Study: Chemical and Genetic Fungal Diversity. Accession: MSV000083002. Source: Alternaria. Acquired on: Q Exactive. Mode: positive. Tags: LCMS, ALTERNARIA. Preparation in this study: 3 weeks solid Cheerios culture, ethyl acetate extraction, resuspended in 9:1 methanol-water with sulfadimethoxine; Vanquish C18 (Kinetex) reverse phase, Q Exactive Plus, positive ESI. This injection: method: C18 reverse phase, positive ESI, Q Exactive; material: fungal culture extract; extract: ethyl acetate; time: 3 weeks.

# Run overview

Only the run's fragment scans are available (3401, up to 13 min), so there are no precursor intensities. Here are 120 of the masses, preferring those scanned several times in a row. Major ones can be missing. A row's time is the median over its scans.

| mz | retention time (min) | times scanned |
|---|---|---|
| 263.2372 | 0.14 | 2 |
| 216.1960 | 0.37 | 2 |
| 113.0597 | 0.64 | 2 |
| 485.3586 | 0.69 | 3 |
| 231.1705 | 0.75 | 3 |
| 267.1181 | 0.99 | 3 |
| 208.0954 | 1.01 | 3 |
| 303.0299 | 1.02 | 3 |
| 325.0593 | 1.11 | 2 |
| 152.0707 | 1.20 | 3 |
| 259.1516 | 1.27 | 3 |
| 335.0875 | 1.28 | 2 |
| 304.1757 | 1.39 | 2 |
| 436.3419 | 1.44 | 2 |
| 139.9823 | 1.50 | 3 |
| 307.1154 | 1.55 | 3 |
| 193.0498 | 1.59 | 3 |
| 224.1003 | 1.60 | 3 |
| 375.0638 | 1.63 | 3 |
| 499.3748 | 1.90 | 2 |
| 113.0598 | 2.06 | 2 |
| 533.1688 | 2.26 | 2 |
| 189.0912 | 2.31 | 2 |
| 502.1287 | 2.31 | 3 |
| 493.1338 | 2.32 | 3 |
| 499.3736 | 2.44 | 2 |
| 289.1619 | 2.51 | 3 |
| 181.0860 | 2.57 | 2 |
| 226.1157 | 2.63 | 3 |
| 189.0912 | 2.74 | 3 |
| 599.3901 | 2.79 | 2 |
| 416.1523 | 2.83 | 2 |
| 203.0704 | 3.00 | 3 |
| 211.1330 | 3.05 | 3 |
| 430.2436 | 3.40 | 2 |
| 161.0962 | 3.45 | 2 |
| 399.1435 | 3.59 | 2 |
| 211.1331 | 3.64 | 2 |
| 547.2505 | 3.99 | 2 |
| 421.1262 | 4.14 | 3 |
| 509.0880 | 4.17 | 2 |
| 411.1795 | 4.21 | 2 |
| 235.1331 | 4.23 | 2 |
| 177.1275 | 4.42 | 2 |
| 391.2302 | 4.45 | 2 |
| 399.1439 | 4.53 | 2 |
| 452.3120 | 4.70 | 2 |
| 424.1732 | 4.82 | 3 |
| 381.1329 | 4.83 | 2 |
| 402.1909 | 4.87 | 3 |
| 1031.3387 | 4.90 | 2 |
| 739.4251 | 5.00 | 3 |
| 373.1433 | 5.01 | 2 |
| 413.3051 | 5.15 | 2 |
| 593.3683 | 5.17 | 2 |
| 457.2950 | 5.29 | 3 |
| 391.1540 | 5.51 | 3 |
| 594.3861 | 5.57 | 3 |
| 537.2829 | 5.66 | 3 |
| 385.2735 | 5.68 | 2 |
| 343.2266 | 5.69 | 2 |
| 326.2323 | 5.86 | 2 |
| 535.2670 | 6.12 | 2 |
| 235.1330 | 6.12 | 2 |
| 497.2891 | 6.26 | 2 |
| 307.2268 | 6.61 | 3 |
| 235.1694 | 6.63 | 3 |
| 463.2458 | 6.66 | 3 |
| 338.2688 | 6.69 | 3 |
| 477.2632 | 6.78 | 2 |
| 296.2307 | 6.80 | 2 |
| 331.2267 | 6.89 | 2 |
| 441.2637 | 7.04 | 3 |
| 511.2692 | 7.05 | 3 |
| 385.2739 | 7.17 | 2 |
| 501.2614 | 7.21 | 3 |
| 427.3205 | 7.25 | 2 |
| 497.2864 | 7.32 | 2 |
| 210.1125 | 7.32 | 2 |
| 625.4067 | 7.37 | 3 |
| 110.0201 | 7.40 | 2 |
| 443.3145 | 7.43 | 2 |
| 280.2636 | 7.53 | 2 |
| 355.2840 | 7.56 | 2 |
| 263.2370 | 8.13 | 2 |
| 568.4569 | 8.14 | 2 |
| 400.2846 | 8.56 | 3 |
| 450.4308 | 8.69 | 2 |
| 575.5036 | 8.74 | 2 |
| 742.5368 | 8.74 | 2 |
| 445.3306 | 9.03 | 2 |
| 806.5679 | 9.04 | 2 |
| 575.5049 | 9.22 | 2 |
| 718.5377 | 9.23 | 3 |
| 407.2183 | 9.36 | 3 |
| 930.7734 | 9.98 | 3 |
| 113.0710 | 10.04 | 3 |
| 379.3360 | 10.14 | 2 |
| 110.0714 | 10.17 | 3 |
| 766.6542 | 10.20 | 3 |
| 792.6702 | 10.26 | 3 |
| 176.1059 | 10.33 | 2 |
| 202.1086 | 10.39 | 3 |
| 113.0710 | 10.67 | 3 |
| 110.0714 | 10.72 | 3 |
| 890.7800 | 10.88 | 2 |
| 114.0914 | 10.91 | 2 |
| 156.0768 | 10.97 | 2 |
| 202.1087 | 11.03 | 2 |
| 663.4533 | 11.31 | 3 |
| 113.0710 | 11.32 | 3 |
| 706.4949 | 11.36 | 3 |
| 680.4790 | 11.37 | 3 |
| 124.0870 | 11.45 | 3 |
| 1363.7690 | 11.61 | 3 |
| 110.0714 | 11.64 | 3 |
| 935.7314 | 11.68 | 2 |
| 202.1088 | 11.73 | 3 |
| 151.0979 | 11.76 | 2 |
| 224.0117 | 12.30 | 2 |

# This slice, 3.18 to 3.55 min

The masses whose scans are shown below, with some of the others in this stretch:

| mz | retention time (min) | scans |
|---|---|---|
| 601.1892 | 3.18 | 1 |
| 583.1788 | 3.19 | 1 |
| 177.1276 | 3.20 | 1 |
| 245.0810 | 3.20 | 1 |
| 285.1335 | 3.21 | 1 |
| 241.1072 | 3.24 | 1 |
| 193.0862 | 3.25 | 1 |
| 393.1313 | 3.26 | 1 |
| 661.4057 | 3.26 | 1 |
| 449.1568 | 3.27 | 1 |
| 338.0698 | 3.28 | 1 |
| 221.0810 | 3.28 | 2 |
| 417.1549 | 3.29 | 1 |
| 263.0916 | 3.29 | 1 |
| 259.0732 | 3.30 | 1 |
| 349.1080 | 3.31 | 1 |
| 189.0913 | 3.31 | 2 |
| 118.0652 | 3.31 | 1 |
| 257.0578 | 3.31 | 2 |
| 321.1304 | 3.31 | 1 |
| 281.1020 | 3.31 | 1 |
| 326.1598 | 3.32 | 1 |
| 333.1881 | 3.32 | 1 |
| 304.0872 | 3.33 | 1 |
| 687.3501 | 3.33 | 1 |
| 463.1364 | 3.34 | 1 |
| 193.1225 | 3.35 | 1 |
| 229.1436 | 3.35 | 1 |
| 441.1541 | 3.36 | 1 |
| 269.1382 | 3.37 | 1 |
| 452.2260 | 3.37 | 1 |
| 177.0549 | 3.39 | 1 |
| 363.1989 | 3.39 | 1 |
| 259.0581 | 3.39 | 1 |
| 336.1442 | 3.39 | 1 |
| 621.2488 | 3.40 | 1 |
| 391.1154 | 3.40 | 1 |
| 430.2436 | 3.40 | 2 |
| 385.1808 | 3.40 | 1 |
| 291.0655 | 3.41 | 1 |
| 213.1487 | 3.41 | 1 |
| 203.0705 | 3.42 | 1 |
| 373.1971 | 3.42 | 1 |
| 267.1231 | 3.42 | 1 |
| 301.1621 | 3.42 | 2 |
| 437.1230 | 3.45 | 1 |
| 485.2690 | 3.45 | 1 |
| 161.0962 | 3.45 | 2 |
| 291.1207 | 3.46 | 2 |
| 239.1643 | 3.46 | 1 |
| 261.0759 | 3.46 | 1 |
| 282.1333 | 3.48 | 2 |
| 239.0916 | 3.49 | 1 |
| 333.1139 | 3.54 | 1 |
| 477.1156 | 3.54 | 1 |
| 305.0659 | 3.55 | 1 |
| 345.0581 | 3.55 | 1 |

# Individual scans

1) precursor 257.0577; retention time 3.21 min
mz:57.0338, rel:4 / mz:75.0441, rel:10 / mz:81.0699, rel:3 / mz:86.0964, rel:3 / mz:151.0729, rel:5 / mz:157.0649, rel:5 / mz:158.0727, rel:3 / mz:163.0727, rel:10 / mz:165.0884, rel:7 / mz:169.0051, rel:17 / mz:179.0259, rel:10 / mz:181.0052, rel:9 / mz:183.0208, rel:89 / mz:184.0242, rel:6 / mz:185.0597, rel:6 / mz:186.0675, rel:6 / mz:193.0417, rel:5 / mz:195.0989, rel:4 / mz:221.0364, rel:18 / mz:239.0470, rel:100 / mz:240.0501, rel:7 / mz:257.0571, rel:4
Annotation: Ion C12H14ClO4+, likely [M+H]+ of C12H13ClO4; structure open. Estimated probability 0.85.
Fragment ions: 75.0441: C3H7O2+ (loss of C9H7ClO2); 157.0649: C11H9O+; 169.0051: C8H6ClO2+ (loss of C4H8O2); 179.0259: C10H8ClO+ (loss of C2H6O3); 181.0052: C9H6ClO2+ (loss of C3H8O2); 183.0208: C9H8ClO2+ (loss of C3H6O2); 185.0597: C12H9O2+; 193.0417: C11H10ClO+ (loss of CH2O2 + H2O); 221.0364: C12H10ClO2+ (loss of 2 H2O); 239.0470: C12H12ClO3+ (loss of H2O); 257.0571: precursor

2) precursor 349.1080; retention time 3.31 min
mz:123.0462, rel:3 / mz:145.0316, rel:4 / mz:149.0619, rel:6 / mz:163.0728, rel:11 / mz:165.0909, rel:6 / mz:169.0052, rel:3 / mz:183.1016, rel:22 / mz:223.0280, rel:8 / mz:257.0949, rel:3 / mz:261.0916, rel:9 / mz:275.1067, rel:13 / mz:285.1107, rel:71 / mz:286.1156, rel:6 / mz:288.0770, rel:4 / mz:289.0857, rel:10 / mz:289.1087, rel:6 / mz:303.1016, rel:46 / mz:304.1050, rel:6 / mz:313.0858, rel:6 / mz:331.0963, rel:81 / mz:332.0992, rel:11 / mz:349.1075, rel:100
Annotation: Tentative composition C21H17O5+. Estimated probability 0.51.
Fragment ions: 261.0916: C18H13O2+ (loss of C3H4O3); 275.1067: C19H15O2+ (loss of C2H2O3); 289.0857: C19H13O3+ (loss of C2H4O2); 303.1016: C20H15O3+ (loss of CH2O2); 313.0858: C21H13O3+ (loss of 2 H2O); 331.0963: C21H15O4+ (loss of H2O); 349.1075: precursor

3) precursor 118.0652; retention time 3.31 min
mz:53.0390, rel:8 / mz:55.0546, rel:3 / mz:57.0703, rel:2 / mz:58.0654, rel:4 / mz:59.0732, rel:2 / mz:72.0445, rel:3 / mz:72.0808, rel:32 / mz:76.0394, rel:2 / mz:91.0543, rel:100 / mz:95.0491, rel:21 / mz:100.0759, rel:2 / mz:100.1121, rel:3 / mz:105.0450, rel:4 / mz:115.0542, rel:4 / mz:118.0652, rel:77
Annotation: Ion formula C8H8N+; adduct and structure open. Estimated probability 1.00.
Fragment ions: 53.0390: C4H5+ (loss of C4H3N); 91.0543: C7H7+ (loss of HCN); 118.0652: precursor

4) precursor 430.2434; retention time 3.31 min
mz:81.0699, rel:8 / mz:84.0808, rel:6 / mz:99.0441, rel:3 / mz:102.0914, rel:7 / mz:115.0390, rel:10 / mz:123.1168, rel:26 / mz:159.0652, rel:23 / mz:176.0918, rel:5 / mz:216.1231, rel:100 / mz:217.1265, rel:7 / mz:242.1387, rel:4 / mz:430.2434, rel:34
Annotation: [M+H]+ of C21H35NO8, probably COC(=O)CCC(=O)OCCN1C(C)(C)CC(OC(=O)CCC(=O)OC)CC1(C)C. Estimated probability 0.78. Likely class: Carboxylic acids and derivatives.
Fragment ions: 81.0699: C6H9+; 84.0808: C5H10N+ tetrahydropyridinium (piperidine type); 102.0914: C5H12NO+; 115.0390: C5H7O3+; 123.1168: C9H15+; 159.0652: C7H11O4+; 176.0918: C7H14NO4+; 216.1231: C10H18NO4+; 242.1387: C12H20NO4+ (loss of C9H16O4); 430.2434: precursor
Chance of each structure for C21H35NO8 [M+H]+: COC(=O)CCC(=O)OCCN1C(C)(C)CC(OC(=O)CCC(=O)OC)CC1(C)C, p=78%; not listed, p=22%

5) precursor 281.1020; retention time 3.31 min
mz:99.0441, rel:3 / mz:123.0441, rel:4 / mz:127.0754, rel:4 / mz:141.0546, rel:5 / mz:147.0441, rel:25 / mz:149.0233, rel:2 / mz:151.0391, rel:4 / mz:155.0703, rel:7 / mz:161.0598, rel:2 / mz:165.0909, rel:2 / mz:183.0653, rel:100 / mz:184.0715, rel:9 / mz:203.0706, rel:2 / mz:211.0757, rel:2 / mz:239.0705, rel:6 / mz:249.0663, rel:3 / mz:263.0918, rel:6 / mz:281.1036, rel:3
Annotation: Ion formula C14H17O6+; adduct and structure open. Estimated probability 1.00.
Fragment ions: 141.0546: C7H9O3+ (loss of C7H8O3); 147.0441: C9H7O2+ (loss of C5H10O4); 155.0703: C8H11O3+ (loss of C6H6O3); 183.0653: C9H11O4+ (loss of C5H6O2); 263.0918: C14H15O5+ (loss of H2O); 281.1036: precursor

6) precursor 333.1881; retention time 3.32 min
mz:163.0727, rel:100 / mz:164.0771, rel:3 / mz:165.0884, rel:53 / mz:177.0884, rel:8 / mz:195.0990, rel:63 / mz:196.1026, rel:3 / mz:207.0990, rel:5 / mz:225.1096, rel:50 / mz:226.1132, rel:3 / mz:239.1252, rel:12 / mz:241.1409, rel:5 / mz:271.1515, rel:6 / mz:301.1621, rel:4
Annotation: Ion C12H25N6O5+, likely [M+H]+ of C12H24N6O5; structure open. Estimated probability 0.98.
Fragment ions: 163.0727: C6H7N6+; 165.0884: C6H9N6+; 177.0884: C7H9N6+; 239.1252: C9H15N6O2+; 241.1409: C9H17N6O2+ (loss of C3H8O3); 271.1515: C10H19N6O3+ (loss of C2H6O2)
Chance of each structure for C12H24N6O5 [M+H]+: COCN(COC)c1nc(NCO)nc(N(COC)COC)n1, p=47%; COCNc1nc(N(CO)COC)nc(N(COC)COC)n1, p=30%; not listed, p=23%

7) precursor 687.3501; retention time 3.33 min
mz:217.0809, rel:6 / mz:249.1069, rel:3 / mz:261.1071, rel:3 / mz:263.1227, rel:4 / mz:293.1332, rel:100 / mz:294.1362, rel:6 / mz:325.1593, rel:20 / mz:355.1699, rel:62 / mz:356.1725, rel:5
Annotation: Elutes with scan 6, and together they fit one molecule, C12H24N6O5, as [M+H]+ there and [2M+Na]+ here. The ion is then C24H48N12NaO10+.
Fragment ions: 217.0809: C7H10N6NaO+; 263.1227: C9H16N6NaO2+; 355.1699: C12H24N6NaO5+

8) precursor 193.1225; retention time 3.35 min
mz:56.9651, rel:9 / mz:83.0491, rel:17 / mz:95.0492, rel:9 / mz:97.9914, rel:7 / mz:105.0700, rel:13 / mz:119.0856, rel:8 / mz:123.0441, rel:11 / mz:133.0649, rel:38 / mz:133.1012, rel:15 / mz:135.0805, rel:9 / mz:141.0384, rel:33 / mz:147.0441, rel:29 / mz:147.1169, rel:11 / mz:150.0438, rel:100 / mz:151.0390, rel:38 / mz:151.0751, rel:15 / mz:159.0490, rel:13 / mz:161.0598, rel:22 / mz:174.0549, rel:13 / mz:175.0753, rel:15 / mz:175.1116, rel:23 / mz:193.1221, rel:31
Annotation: Ion formula C12H17O2+; adduct and structure open. Some main peaks are unassigned, so the spectrum may be mixed.

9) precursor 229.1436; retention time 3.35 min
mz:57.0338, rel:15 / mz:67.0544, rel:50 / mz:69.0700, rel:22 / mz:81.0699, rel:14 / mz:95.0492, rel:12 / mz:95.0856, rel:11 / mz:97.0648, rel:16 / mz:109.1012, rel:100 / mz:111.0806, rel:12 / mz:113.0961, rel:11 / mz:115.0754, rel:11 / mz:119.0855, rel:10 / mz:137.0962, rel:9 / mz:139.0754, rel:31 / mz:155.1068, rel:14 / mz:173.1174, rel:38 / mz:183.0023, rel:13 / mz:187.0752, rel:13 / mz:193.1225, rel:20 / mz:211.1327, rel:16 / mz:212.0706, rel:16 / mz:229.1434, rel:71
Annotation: Ion C12H21O4+, likely [M+H]+ of C12H20O4; structure open. Estimated probability 0.90.
Fragment ions: 57.0338: C3H5O+ (loss of C9H16O3); 67.0544: C5H7+ (loss of C7H14O4); 69.0700: C5H9+ (loss of C7H12O4); 81.0699: C6H9+ (loss of C6H12O4); 95.0492: C6H7O+ (loss of C6H14O3); 95.0856: C7H11+ (loss of C5H10O4); 97.0648: C6H9O+ (loss of C6H12O3); 109.1012: C8H13+ (loss of C4H8O4); 111.0806: C7H11O+ (loss of C5H10O3); 113.0961: C7H13O+ (loss of C5H8O3); 115.0754: C6H11O2+ (loss of C6H10O2); 119.0855: C9H11+; 137.0962: C9H13O+ (loss of C3H8O3); 139.0754: C8H11O2+ (loss of C4H10O2); 155.1068: C9H15O2+ (loss of C3H6O2); 173.1174: C9H17O3+ (loss of C3H4O); 193.1225: C12H17O2+ (loss of 2 H2O); 211.1327: C12H19O3+ (loss of H2O); 229.1434: precursor

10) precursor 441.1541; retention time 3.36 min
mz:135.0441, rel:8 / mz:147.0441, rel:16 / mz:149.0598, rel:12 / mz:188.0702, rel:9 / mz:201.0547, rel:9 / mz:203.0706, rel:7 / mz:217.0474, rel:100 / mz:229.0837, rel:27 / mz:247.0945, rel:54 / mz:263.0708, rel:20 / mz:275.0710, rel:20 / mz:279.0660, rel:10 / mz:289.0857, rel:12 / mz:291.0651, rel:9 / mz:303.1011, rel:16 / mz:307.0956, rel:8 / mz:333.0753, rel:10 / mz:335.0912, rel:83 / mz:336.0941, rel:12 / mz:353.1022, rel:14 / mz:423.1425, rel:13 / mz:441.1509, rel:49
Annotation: Precursor loses H2O to 423.1425. Formula: undetermined. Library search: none.

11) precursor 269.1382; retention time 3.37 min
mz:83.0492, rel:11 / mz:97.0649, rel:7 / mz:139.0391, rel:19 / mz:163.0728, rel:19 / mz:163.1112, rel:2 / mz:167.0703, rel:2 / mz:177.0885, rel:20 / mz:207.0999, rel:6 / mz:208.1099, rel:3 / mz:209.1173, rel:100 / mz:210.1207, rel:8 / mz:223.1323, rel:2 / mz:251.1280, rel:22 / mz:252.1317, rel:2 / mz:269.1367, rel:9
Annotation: Ion C14H21O5+, likely [M+H]+ of C14H20O5; structure open. Estimated probability 0.99.
Fragment ions: 83.0492: C5H7O+ (loss of C9H14O4); 97.0649: C6H9O+ (loss of C8H12O4); 139.0391: C7H7O3+ (loss of C7H14O2); 209.1173: C12H17O3+ (loss of C2H4O2); 251.1280: C14H19O4+ (loss of H2O); 269.1367: precursor

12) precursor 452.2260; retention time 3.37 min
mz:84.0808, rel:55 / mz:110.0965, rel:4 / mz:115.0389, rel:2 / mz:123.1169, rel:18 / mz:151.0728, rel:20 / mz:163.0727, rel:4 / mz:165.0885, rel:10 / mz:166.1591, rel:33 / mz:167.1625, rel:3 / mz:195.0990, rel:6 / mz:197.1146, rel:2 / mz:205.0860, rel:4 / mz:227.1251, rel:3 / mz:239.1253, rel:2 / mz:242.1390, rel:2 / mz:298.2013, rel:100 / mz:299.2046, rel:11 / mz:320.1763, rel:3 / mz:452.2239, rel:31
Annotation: Comes out with scan 4, and the two masses fit one molecule, C21H35NO8, as [M+H]+ there and [M+Na]+ here. That would make the ion C21H35NNaO8+.
Fragment ions: 84.0808: C5H10N+; 110.0965: C7H12N+; 123.1169: C9H15+; 151.0728: C7H12NaO2+; 165.0885: C8H14NaO2+; 166.1591: C11H20N+; 195.0990: C9H16NaO3+; 298.2013: C16H28NO4+ (loss of C5H7NaO4); 452.2239: precursor
Chance of each structure for C21H35NO8 [M+Na]+: COC(=O)CCC(=O)OCCN1C(C)(C)CC(OC(=O)CCC(=O)OC)CC1(C)C, p=37%; not listed, p=63%

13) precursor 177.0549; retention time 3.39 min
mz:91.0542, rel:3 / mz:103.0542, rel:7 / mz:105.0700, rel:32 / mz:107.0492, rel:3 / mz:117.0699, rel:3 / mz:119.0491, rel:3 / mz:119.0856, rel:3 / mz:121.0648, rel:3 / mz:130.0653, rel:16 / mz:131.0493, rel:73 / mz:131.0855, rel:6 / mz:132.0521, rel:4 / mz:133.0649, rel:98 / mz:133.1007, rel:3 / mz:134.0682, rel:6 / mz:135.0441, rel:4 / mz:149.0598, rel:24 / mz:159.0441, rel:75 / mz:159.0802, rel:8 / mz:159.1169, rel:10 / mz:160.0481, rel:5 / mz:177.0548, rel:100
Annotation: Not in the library, but it fragments like 6-Methylcoumarin (Cc1ccc2oc(=O)ccc2c1) offset by +15.9949 = +O. 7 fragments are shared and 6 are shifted. Ion C10H9O3+, neutral C10H8O3. The formula is firmer than the structure.
Fragment ions: 91.0542: C7H7+ (loss of C3H2O3); 105.0700: C8H9+ (loss of C2O3); 107.0492: C7H7O+ (loss of C3H2O2); 121.0648: C8H9O+ (loss of C2O2); 131.0493: C9H7O+ (loss of CH2O2); 133.0649: C9H9O+ (loss of CO2); 149.0598: C9H9O2+ (loss of CO); 159.0441: C10H7O2+ (loss of H2O); 177.0548: precursor

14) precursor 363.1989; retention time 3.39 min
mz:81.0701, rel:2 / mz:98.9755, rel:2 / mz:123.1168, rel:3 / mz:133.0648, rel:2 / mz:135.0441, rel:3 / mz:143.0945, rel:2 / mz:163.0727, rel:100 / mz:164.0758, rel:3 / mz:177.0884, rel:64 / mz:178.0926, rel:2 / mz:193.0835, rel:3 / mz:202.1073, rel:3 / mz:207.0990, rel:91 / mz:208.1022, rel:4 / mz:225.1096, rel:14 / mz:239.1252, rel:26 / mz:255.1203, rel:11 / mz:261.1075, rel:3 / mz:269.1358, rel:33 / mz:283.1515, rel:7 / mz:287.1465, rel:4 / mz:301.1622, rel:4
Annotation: Ion C13H27N6O6+, likely [M+H]+ of C13H26N6O6; structure open. Estimated probability 0.93. Likely class: Organonitrogen compounds.
Fragment ions: 163.0727: C6H7N6+; 177.0884: C7H9N6+; 269.1358: C10H17N6O3+; 283.1515: C11H19N6O3+; 287.1465: C10H19N6O4+ (loss of C3H8O2)
Chance of each structure for C13H26N6O6 [M+H]+: COCN(CO)c1nc(N(CO)COC)nc(N(COC)COC)n1, p=46%; COCN(COC)c1nc(N(CO)CO)nc(N(COC)COC)n1, p=23%; not listed, p=31%

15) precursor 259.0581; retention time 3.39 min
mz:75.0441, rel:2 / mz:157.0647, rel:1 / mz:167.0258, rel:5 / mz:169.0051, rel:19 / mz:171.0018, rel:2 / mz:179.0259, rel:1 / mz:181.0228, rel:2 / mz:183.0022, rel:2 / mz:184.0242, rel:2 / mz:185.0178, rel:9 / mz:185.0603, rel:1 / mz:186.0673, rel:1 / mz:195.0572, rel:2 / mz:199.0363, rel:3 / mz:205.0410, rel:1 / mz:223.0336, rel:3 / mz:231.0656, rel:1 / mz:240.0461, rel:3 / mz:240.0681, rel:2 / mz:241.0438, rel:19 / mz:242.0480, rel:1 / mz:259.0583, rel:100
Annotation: Tentative composition C12H12NaO5+. Another ion of the same compound would help confirm this.

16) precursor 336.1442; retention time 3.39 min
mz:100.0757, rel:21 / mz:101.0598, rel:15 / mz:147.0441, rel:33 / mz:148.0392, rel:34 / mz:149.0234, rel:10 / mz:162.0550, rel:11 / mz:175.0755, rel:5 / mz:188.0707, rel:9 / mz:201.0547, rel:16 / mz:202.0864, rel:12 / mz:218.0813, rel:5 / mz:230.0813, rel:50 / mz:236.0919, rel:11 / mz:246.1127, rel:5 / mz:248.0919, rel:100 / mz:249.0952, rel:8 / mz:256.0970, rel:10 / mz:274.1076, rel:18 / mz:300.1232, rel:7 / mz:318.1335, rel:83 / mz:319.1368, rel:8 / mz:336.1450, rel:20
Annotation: Ion C17H22NO6+, likely [M+H]+ of C17H21NO6; structure open. Estimated probability 0.90.
Fragment ions: 100.0757: C5H10NO+; 101.0598: C5H9O2+; 147.0441: C9H7O2+ (loss of C8H15NO4); 148.0392: C8H6NO2+ (loss of C9H16O4); 149.0234: C8H5O3+ (loss of C9H17NO3); 162.0550: C9H8NO2+ (loss of C8H14O4); 175.0755: C11H11O2+ (loss of C6H11NO4); 188.0707: C11H10NO2+ (loss of C6H12O4); 201.0547: C12H9O3+ (loss of C5H13NO3); 202.0864: C12H12NO2+ (loss of C5H10O4); 218.0813: C12H12NO3+ (loss of C5H10O3); 230.0813: C13H12NO3+ (loss of C4H10O3); 236.0919: C12H14NO4+ (loss of C5H8O2); 246.1127: C14H16NO3+ (loss of C3H6O3); 248.0919: C13H14NO4+ (loss of C4H8O2); 256.0970: C15H14NO3+; 274.1076: C15H16NO4+ (loss of C2H6O2); 300.1232: C17H18NO4+ (loss of 2 H2O); 318.1335: C17H20NO5+ (loss of H2O); 336.1450: precursor

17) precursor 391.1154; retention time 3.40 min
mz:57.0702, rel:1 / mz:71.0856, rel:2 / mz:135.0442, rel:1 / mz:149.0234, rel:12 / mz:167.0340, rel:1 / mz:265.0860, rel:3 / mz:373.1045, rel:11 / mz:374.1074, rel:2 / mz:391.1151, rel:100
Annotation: Ion C21H20NaO6+, likely [M+Na]+ of C21H20O6; structure open. Estimated probability 0.97.
Fragment ions: 57.0702: C4H9+; 71.0856: C5H11+; 135.0442: C8H7O2+; 149.0234: C8H5O3+; 167.0340: C8H7O4+; 265.0860: C17H13O3+ (loss of C4H7NaO3); 373.1045: C21H18NaO5+ (loss of H2O); 391.1151: precursor

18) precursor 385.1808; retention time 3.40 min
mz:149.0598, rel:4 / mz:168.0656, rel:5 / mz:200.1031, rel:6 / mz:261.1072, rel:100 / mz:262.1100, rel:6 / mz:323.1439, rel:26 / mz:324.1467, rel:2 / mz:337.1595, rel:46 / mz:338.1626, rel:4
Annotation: Appears at about the same time as scan 14, and together they fit one molecule, C13H26N6O6, as [M+H]+ there and [M+Na]+ here. So this ion is probably C13H26N6NaO6+.
Fragment ions: 168.0656: C8H10NO3+; 200.1031: C8H14N3O3+ (loss of C5H12N3NaO3); 261.1072: C8H15N5O5+•; 323.1439: C11H20N6NaO4+ (loss of C2H6O2); 337.1595: C12H22N6NaO4+ (loss of CH4O2)
Chance of each structure for C13H26N6O6 [M+Na]+: COCN(COC)c1nc(N(CO)CO)nc(N(COC)COC)n1, p=32%; COCN(CO)c1nc(N(CO)COC)nc(N(COC)COC)n1, p=12%; not listed, p=56%

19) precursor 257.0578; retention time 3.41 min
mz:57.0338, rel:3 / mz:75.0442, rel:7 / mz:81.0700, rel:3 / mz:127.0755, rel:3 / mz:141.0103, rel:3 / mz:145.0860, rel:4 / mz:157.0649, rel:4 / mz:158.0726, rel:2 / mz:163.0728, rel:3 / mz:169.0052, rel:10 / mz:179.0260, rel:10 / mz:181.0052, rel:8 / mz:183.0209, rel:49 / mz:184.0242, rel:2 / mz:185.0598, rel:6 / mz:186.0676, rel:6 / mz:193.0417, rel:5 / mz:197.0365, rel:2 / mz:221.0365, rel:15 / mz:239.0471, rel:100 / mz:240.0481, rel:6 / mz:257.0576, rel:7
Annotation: Ion C12H14ClO4+, likely [M+H]+ of C12H13ClO4; structure open. Estimated probability 0.85.
Fragment ions: 75.0442: C3H7O2+ (loss of C9H7ClO2); 157.0649: C11H9O+; 169.0052: C8H6ClO2+ (loss of C4H8O2); 179.0260: C10H8ClO+ (loss of C2H6O3); 181.0052: C9H6ClO2+ (loss of C3H8O2); 183.0209: C9H8ClO2+ (loss of C3H6O2); 185.0598: C12H9O2+; 193.0417: C11H10ClO+ (loss of CH2O2 + H2O); 221.0365: C12H10ClO2+ (loss of 2 H2O); 239.0471: C12H12ClO3+ (loss of H2O); 257.0576: precursor

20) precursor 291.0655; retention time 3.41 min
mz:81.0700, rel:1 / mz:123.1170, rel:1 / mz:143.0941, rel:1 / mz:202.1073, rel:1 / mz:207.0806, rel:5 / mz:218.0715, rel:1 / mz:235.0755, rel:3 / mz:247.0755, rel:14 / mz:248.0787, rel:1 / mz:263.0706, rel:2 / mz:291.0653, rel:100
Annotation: Ion C18H11O4+, likely [M+H]+ of C18H10O4; structure open. Estimated probability 0.98.
Fragment ions: 207.0806: C15H11O+ (loss of C3O3); 235.0755: C16H11O2+ (loss of C2O2); 247.0755: C17H11O2+ (loss of CO2); 263.0706: C17H11O3+ (loss of CO); 291.0653: precursor
Chance of each structure for C18H10O4 [M+H]+: 8-(2-oxochromen-8-yl)chromen-2-one, O=c1ccc2cccc(-c3cccc4ccc(=O)oc34)c2o1, p=21%; 3-(2-oxochromen-4-yl)chromen-2-one, O=c1cc(-c2cc3ccccc3oc2=O)c2ccccc2o1, p=11%; 4-phenylpyrano[3,2-c]isochromene-2,6-dione, O=c1cc(-c2ccccc2)c2oc(=O)c3ccccc3c2o1, p=4%; 3-(2-oxochromen-6-yl)chromen-2-one, O=c1ccc2cc(-c3cc4ccccc4oc3=O)ccc2o1, p=4%; not listed, p=60%

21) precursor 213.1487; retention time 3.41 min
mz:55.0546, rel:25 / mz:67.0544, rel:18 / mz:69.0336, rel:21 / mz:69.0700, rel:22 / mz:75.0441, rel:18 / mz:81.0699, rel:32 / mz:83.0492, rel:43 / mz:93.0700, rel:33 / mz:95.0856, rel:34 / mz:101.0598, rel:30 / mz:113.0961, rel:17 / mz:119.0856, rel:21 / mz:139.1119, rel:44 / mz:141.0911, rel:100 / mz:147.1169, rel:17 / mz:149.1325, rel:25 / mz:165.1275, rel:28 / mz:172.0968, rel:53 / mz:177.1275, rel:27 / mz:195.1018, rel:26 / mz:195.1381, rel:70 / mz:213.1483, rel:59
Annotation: Ion C12H21O3+, likely [M+H]+ of C12H20O3; structure open. Estimated probability 0.81.
Fragment ions: 55.0546: C4H7+ (loss of C8H14O3); 67.0544: C5H7+ (loss of C7H14O3); 69.0336: C4H5O+ (loss of C8H16O2); 69.0700: C5H9+ (loss of C7H12O3); 75.0441: C3H7O2+ (loss of C9H14O); 81.0699: C6H9+ (loss of C6H12O3); 83.0492: C5H7O+ (loss of C7H14O2); 93.0700: C7H9+ (loss of C5H12O3); 95.0856: C7H11+ (loss of C5H10O3); 101.0598: C5H9O2+ (loss of C7H12O); 113.0961: C7H13O+ (loss of C5H8O2); 119.0856: C9H11+; 139.1119: C9H15O+ (loss of C3H6O2); 141.0911: C8H13O2+ (loss of C4H8O); 147.1169: C11H15+; 149.1325: C11H17+ (loss of CH2O2 + H2O); 165.1275: C11H17O+ (loss of CH4O2); 177.1275: C12H17O+ (loss of 2 H2O); 195.1381: C12H19O2+ (loss of H2O); 213.1483: precursor

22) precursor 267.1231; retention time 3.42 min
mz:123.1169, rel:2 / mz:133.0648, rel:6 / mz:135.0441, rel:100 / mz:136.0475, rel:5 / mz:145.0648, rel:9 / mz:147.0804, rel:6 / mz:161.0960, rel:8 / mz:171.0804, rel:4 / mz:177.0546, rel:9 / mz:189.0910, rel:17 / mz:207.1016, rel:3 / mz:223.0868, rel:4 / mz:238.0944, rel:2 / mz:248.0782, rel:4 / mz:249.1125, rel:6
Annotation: Ion formula C14H19O5+; adduct and structure open. Estimated probability 0.99.
Fragment ions: 133.0648: C9H9O+ (loss of C5H10O4); 135.0441: C8H7O2+ (loss of C6H12O3); 145.0648: C10H9O+ (loss of C4H10O4); 147.0804: C10H11O+ (loss of C4H8O4); 161.0960: C11H13O+ (loss of C3H6O4); 171.0804: C12H11O+; 177.0546: C10H9O3+ (loss of C4H10O2); 189.0910: C12H13O2+ (loss of C2H6O3); 249.1125: C14H17O4+ (loss of H2O)

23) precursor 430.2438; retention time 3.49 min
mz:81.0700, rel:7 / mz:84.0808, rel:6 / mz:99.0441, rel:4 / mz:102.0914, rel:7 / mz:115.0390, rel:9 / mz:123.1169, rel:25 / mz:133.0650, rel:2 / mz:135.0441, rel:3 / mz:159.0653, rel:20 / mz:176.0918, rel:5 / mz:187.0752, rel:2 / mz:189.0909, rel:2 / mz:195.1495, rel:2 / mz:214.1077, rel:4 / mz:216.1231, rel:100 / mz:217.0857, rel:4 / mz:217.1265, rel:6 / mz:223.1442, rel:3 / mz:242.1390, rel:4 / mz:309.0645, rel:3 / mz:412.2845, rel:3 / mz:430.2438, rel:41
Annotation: [M+H]+ of C21H35NO8, probably COC(=O)CCC(=O)OCCN1C(C)(C)CC(OC(=O)CCC(=O)OC)CC1(C)C. Estimated probability 0.76. Likely class: Carboxylic acids and derivatives.
Fragment ions: 81.0700: C6H9+; 84.0808: C5H10N+ tetrahydropyridinium (piperidine type); 102.0914: C5H12NO+; 115.0390: C5H7O3+; 123.1169: C9H15+; 159.0653: C7H11O4+; 176.0918: C7H14NO4+; 216.1231: C10H18NO4+; 242.1390: C12H20NO4+ (loss of C9H16O4); 430.2438: precursor
Chance of each structure for C21H35NO8 [M+H]+: COC(=O)CCC(=O)OCCN1C(C)(C)CC(OC(=O)CCC(=O)OC)CC1(C)C, p=76%; not listed, p=24%

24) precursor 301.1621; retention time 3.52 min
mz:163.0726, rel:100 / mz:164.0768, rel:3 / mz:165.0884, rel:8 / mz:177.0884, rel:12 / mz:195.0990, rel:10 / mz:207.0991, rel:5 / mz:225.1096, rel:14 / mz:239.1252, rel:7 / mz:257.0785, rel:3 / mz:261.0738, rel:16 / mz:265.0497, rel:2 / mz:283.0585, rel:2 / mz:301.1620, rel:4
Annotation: Ion C11H21N6O4+, likely [M+H]+ of C11H20N6O4; structure open. Estimated probability 0.93.
Fragment ions: 163.0726: C6H7N6+; 165.0884: C6H9N6+ (loss of C5H12O4); 195.0990: C7H11N6O+ (loss of C4H10O3); 207.0991: C8H11N6O+; 225.1096: C8H13N6O2+ (loss of C3H8O2); 239.1252: C9H15N6O2+ (loss of C2H6O2); 301.1620: precursor
Chance of each structure: COCNc1nc(N(CO)COC)nc(N(CO)COC)n1 as [M+H-H2O]+, p=18%; COCNc1nc(NC(C)=O)nc(N(COC)COC)n1 as [M+H]+, p=7%; COCN(CO)c1nc(NCO)nc(N(COC)COC)n1 as [M+H-H2O]+, p=6%; COCNc1nc(N(C)COC)nc(N(C=O)COC)n1 as [M+H]+, p=4%; not listed, p=65%

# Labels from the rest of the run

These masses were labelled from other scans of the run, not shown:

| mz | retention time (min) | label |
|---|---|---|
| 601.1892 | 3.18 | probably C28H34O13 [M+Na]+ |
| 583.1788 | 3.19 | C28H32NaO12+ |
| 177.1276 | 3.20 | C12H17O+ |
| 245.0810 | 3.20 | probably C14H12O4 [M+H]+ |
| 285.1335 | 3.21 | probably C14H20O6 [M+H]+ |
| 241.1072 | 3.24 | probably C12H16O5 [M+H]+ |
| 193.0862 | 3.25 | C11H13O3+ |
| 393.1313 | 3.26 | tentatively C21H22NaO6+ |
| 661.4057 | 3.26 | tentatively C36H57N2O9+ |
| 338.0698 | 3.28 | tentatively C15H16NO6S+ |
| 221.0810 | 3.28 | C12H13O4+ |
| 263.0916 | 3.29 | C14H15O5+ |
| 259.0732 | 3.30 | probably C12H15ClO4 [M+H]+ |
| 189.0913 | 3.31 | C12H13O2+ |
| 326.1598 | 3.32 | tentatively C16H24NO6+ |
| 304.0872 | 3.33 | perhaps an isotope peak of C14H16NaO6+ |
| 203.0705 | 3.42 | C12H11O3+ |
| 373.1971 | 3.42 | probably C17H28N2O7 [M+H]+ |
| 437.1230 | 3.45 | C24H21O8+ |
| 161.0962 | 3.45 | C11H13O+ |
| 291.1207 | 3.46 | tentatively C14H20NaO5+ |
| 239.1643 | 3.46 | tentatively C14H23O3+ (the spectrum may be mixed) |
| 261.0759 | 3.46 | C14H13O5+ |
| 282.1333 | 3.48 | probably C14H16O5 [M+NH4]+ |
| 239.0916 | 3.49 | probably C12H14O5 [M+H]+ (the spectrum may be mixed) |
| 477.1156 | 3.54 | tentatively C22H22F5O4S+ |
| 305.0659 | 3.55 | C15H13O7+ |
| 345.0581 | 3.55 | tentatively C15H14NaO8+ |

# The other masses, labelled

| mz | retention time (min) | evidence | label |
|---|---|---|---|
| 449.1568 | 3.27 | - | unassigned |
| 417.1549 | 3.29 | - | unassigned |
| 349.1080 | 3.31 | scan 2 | tentatively C21H17O5+ |
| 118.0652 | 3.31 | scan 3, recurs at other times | C8H8N+ (perhaps background, or a peak's tail) |
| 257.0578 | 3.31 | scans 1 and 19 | probably C12H13ClO4 [M+H]+ |
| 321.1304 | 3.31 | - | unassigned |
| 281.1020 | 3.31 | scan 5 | C14H17O6+ |
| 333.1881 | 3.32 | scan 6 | probably C12H24N6O5 [M+H]+ |
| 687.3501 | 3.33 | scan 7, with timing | probably [2M+Na]+ of the molecule that gives 333.1881 (C12H24N6O5) |
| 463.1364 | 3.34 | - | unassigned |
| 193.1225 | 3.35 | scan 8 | probably C12H17O2+ (the spectrum may be mixed) |
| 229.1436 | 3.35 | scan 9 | probably C12H20O4 [M+H]+ |
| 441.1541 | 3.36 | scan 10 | unassigned |
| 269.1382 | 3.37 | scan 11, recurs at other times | probably C14H20O5 [M+H]+ (perhaps background, or a peak's tail) |
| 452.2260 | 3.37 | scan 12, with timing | probably [M+Na]+ of the molecule that gives 430.2436 (C21H35NO8), usually a lab contaminant |
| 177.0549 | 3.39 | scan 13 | C10H9O3+ |
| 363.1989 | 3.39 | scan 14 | probably C13H26N6O6 [M+H]+ |
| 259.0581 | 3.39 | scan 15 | tentatively C12H12NaO5+ |
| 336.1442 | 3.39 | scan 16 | probably C17H21NO6 [M+H]+ |
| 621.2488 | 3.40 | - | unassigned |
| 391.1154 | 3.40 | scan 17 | probably C21H20O6 [M+Na]+ |
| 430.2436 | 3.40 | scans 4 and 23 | likely COC(=O)CCC(=O)OCCN1C(C)(C)CC(OC(=O)CCC(=O)OC)CC1(C)C, C21H35NO8 [M+H]+, usually a lab contaminant |
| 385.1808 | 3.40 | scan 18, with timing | probably [M+Na]+ of the molecule that gives 363.1989 (C13H26N6O6) |
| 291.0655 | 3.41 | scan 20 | probably C18H10O4 [M+H]+ |
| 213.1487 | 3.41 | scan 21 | probably C12H20O3 [M+H]+ |
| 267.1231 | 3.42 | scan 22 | C14H19O5+ |
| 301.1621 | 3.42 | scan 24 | probably C11H20N6O4 [M+H]+ |
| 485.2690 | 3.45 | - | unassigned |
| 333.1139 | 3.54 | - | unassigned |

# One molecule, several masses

- At 3.32 min, 2 masses probably come from one molecule, C12H24N6O5: 333.1881 [M+H]+ and 687.3501 [2M+Na]+.
- At 3.39 min, 2 masses probably come from one molecule, C13H26N6O6: 363.1989 [M+H]+ and 385.1808 [M+Na]+.
- At 3.40 min, 2 masses probably come from one molecule, likely COC(=O)CCC(=O)OCCN1C(C)(C)CC(OC(=O)CCC(=O)OC)CC1(C)C (C21H35NO8), usually a lab contaminant: 430.2436 [M+H]+ and 452.2260 [M+Na]+.